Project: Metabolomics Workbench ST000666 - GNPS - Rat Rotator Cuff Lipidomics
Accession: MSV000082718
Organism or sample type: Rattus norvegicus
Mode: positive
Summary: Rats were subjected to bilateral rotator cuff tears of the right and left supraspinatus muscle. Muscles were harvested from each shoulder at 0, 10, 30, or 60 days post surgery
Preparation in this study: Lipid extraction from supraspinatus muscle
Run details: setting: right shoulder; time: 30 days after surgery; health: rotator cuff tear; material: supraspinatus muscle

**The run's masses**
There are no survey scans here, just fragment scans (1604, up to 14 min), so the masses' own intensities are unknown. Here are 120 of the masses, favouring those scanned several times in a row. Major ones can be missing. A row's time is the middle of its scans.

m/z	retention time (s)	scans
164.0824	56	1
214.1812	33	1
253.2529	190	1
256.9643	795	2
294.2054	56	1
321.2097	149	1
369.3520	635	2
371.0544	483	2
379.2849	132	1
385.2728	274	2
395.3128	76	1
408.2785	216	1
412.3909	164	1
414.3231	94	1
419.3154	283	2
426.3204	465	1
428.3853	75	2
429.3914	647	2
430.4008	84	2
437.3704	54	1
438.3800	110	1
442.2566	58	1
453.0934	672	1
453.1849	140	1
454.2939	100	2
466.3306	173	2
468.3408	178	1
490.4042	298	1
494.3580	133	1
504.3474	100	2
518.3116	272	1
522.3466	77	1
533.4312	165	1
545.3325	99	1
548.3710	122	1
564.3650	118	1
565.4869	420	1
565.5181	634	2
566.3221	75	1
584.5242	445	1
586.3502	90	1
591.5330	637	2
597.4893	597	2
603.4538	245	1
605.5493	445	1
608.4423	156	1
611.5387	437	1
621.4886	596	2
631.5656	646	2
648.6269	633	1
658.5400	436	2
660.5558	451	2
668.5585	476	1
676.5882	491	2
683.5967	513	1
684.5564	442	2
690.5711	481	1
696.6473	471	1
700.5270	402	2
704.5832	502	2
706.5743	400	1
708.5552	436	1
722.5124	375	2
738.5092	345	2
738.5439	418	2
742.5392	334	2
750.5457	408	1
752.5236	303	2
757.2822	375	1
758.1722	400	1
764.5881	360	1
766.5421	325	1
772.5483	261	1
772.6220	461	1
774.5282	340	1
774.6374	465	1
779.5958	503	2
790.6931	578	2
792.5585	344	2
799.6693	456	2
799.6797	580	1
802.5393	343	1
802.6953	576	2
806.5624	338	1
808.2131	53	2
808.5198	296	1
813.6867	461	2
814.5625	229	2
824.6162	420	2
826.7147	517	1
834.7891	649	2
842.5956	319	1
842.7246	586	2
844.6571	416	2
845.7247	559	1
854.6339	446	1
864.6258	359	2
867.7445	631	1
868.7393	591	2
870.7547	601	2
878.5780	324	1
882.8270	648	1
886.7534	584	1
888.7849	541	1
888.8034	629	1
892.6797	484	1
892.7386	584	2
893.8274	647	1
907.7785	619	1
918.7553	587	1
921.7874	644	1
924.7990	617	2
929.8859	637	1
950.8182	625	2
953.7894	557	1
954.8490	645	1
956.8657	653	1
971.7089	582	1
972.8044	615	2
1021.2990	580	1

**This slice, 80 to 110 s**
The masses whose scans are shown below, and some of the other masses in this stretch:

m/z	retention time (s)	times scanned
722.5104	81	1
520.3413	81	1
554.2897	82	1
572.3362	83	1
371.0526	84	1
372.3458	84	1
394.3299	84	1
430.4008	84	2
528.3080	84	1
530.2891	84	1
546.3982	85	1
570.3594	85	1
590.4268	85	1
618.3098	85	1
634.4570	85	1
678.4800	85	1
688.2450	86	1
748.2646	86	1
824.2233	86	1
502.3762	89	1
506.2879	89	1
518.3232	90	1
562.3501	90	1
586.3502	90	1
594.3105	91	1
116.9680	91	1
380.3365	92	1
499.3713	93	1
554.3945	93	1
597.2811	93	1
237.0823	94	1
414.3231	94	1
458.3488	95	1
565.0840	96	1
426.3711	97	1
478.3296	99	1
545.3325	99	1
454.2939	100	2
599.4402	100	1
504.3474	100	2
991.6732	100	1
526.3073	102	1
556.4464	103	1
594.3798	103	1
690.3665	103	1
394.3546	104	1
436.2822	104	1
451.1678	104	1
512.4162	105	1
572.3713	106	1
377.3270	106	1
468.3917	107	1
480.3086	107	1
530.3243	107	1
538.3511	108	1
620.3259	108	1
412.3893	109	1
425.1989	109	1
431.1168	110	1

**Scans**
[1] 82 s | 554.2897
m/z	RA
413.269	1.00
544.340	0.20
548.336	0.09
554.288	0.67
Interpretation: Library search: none. Formula candidates: C35H40NO5+ 0.14. Mass differences fit C2H8NO4P to 413.269.

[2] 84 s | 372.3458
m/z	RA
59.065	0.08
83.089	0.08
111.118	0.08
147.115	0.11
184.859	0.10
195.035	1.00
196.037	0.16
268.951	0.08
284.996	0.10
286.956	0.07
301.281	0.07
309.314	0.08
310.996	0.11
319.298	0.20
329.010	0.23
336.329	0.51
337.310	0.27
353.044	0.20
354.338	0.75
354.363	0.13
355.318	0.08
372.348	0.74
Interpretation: Tentative composition C22H46NO3+. A better scan would help confirm this.

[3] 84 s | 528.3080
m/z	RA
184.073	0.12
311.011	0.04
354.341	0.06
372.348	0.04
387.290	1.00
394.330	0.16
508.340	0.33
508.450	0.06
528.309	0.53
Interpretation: Tentative composition C27H47NO7P+. Estimated probability 0.81. Likely class: Glycerophospholipids.

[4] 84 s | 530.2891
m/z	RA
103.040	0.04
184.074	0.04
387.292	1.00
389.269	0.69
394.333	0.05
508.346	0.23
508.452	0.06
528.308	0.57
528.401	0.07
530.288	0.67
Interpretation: The ion is C26H45NO8P+. Estimated probability 0.92. Likely class: Glycerophospholipids. A better scan would help confirm this.

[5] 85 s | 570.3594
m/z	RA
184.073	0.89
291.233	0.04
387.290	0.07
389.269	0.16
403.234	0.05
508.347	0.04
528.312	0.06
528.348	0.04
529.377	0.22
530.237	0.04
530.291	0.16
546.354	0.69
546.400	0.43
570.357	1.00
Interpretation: Tentative composition C30H53NO7P+. A better scan would help confirm this.

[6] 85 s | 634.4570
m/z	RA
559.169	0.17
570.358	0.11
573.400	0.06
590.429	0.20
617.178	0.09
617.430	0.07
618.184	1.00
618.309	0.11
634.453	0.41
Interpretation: Tentative composition C33H64NO10+. A better scan would help confirm this. Much of the strong signal is not assigned to this ion.

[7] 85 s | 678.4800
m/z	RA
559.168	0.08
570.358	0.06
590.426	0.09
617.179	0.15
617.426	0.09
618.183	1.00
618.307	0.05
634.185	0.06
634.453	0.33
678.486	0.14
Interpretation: Tentative composition C35H68NO11+. A better scan would help confirm this. Much of the strong signal is not assigned to this ion.

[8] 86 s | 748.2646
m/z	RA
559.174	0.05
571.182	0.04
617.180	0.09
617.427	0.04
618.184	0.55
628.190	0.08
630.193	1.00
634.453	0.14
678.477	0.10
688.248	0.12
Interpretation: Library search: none. Formula candidates: C32H46NO19+ 0.24.

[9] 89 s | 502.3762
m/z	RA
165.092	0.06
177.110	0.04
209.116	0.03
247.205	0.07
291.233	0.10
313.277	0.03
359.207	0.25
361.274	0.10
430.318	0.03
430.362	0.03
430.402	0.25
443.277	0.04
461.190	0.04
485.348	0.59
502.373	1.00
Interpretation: Tentatively CCCCCCC(C)(C)c1ccc(OCCOCCOCCOCCOCCOCCO)cc1 or a related isomer (C27H48O7, [M+NH4]+). A better scan would help confirm this. Estimated probability 0.51.
Structure candidates for C27H48O7 [M+NH4]+, most likely first:
CCCCCCC(C)(C)c1ccc(OCCOCCOCCOCCOCCOCCO)cc1 (0.19)
CCCCCCCCCc1ccc(OCCOCCOCCOCCOCCOCCO)cc1 (0.16)
something else (0.65)

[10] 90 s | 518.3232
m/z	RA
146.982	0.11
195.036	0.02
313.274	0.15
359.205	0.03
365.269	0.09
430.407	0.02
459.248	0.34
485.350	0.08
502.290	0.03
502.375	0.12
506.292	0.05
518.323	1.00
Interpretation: Tentatively the lipid LPC 16:0 (C24H50NO7P, [M+Na]+). Estimated probability 0.64.

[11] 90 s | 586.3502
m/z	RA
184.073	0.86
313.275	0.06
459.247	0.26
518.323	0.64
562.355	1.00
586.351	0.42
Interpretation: Tentative composition C30H53NO8P+. Estimated probability 0.68.

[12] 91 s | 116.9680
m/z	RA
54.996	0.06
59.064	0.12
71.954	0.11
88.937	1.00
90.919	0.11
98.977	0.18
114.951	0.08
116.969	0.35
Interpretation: Likely inorganic or metal-containing ion. Estimated probability 0.80.

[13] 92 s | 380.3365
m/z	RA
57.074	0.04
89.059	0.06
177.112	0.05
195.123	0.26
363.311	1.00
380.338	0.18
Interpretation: Likely 3,6,9,12-Tetraoxatetracosan-1-ol, CCCCCCCCCCCCOCCOCCOCCOCCO or a close isomer (C20H42O5, [M+NH4]+). Estimated probability 0.74.

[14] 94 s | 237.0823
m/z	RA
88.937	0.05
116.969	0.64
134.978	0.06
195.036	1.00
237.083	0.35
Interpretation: Likely inorganic or metal-containing ion. Possibly formed in the source. Estimated probability 0.93.

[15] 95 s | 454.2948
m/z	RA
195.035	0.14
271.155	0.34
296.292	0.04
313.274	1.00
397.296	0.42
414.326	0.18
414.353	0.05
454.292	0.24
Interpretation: Level 3: LPE 16:0 | C21H44NO7P | [M+H]+.

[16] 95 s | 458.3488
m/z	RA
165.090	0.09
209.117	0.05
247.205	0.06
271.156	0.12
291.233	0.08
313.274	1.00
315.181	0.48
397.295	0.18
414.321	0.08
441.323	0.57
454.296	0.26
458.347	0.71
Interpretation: Ion C25H48NO6+, likely [M+NH4]+ of C25H44O6; structure open. A better scan would help confirm this. Estimated probability 0.89.
Structure candidates for C25H44O6 [M+NH4]+, most likely first:
CCCCCCC(C)(C)c1ccc(OCCOCCOCCOCCOCCO)cc1 (0.40)
CCCCCCCCCc1ccc(OCCOCCOCCOCCOCCO)cc1 (0.05)
CCC(C)CCC(CC)c1ccc(OCCOCCOCCOCCOCCO)cc1 (0.03)
CCCCCC(C)(CC)c1ccc(OCCOCCOCCOCCOCCO)cc1 (0.03)
something else (0.49)

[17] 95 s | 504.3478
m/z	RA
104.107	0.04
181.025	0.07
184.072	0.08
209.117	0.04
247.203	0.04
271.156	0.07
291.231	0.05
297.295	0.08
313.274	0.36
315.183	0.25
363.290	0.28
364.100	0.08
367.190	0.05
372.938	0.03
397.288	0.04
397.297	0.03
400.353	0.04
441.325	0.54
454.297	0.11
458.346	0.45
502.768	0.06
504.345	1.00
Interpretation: Tentative composition C26H51NO6P+. A better scan would help confirm this.

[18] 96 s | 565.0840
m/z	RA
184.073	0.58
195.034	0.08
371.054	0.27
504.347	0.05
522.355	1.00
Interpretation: Tentative composition C16H27N2O16P2+. Much of the strong signal is not assigned to this ion.

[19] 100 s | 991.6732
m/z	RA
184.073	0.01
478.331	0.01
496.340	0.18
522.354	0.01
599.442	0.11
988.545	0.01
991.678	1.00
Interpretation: Tentatively the lipid LPC 16:0 (C24H50NO7P, [2M+H]+). Another ion of the same compound would help confirm this. Estimated probability 0.67.

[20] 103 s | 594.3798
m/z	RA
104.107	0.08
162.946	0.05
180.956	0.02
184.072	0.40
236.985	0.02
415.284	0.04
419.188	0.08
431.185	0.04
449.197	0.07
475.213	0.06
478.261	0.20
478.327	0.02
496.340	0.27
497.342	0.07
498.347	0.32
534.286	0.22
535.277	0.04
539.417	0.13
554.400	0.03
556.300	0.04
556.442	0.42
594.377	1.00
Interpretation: Tentative composition C29H57NO9P+. A better scan would help confirm this.

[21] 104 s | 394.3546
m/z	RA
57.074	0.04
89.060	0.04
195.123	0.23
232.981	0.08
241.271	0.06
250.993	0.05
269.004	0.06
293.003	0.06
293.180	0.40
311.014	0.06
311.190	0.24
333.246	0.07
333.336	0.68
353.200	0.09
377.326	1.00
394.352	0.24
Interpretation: Tentative composition C21H48NO5+.

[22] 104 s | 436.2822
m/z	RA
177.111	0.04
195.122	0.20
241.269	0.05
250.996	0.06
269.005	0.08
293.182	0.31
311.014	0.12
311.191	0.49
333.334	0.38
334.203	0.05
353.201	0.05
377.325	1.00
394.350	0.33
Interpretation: Tentative composition C21H43NO6P+. Another ion of the same compound would help confirm this. Much of the strong signal is not assigned to this ion.

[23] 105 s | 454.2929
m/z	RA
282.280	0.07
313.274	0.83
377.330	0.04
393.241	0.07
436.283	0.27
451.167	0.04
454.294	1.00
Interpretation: [M+H]+ of LPE 16:0, C21H44NO7P (rule-based lipid annotation).

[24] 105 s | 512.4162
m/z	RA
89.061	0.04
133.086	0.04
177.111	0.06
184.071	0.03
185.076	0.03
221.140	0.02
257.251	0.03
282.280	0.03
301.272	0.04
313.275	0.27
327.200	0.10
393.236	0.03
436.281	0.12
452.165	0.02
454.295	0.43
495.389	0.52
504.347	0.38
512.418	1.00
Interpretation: Ion C26H58NO8+, likely [M+NH4]+ of C26H54O8; structure open.

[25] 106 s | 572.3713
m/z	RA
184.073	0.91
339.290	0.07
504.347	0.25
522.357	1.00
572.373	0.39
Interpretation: Likely the lipid LPC 22:4 (C30H54NO7P, [M+H]+). A better scan would help confirm this. Estimated probability 0.73.

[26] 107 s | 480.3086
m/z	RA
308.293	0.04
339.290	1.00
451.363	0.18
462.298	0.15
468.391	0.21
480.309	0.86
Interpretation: LPE 18:1, C23H46NO7P, [M+H]+; lysophosphatidylethanolamine by its class-specific fragments.

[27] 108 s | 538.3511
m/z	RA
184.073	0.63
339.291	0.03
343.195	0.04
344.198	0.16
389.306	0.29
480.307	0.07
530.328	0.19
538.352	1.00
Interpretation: Ion C26H53NO8P+, likely [M+H]+ of C26H52NO8P; structure open. Estimated probability 0.81. Likely class: Glycerophospholipids.

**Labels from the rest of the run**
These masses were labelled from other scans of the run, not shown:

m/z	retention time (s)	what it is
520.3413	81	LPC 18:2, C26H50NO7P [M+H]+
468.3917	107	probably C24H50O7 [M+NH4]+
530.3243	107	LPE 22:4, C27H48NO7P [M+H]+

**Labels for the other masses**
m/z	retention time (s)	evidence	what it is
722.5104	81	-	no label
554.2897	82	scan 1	no label
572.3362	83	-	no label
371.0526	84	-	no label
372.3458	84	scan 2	tentatively C22H46NO3+
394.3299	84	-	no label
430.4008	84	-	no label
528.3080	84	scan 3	tentatively C27H47NO7P+
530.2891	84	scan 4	probably C26H45NO8P+
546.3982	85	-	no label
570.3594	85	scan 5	tentatively C30H53NO7P+
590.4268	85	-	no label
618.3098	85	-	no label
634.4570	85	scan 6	tentatively C33H64NO10+ (the spectrum may be mixed)
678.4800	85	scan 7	tentatively C35H68NO11+ (the spectrum may be mixed)
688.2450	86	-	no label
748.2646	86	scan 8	no label
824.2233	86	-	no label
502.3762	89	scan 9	tentatively CCCCCCC(C)(C)c1ccc(OCCOCCOCCOCCOCCOCCO)cc1 or an isomer, C27H48O7 [M+NH4]+, usually a lab contaminant
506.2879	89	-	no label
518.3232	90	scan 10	tentatively LPC 16:0, C24H50NO7P [M+Na]+
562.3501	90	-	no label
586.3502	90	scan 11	tentatively C30H53NO8P+
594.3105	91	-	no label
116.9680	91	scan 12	probably an inorganic or metal-containing ion
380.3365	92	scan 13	likely 3,6,9,12-Tetraoxatetracosan-1-ol or an isomer, C20H42O5 [M+NH4]+, usually a lab contaminant
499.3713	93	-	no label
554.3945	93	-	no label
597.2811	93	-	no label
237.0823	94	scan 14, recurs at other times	probably an inorganic or metal-containing ion (perhaps background, or a peak's tail)
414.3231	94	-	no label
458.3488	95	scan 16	probably C25H44O6 [M+NH4]+
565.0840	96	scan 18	tentatively C16H27N2O16P2+ (the spectrum may be mixed)
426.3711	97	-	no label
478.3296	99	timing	probably [M+H-H2O]+ of the molecule that gives 991.6732 (tentatively LPC 16:0)
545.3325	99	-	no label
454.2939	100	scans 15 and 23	LPE 16:0, C21H44NO7P [M+H]+
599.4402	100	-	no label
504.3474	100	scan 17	tentatively C26H51NO6P+
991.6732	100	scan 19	tentatively LPC 16:0, C24H50NO7P [2M+H]+
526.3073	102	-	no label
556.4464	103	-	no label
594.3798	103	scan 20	tentatively C29H57NO9P+
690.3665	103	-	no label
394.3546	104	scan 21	tentatively C21H48NO5+
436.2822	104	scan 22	tentatively C21H43NO6P+ (the spectrum may be mixed)
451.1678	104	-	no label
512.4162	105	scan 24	probably C26H54O8 [M+NH4]+
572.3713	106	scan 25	likely LPC 22:4, C30H54NO7P [M+H]+
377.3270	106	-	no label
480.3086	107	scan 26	LPE 18:1, C23H46NO7P [M+H]+
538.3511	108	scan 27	probably C26H52NO8P [M+H]+
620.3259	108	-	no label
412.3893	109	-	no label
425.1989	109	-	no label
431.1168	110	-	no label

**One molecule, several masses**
- At 100 s, 2 masses probably come from one molecule, tentatively LPC 16:0 (C24H50NO7P): 991.6732 [2M+H]+ and 478.3296 [M+H-H2O]+.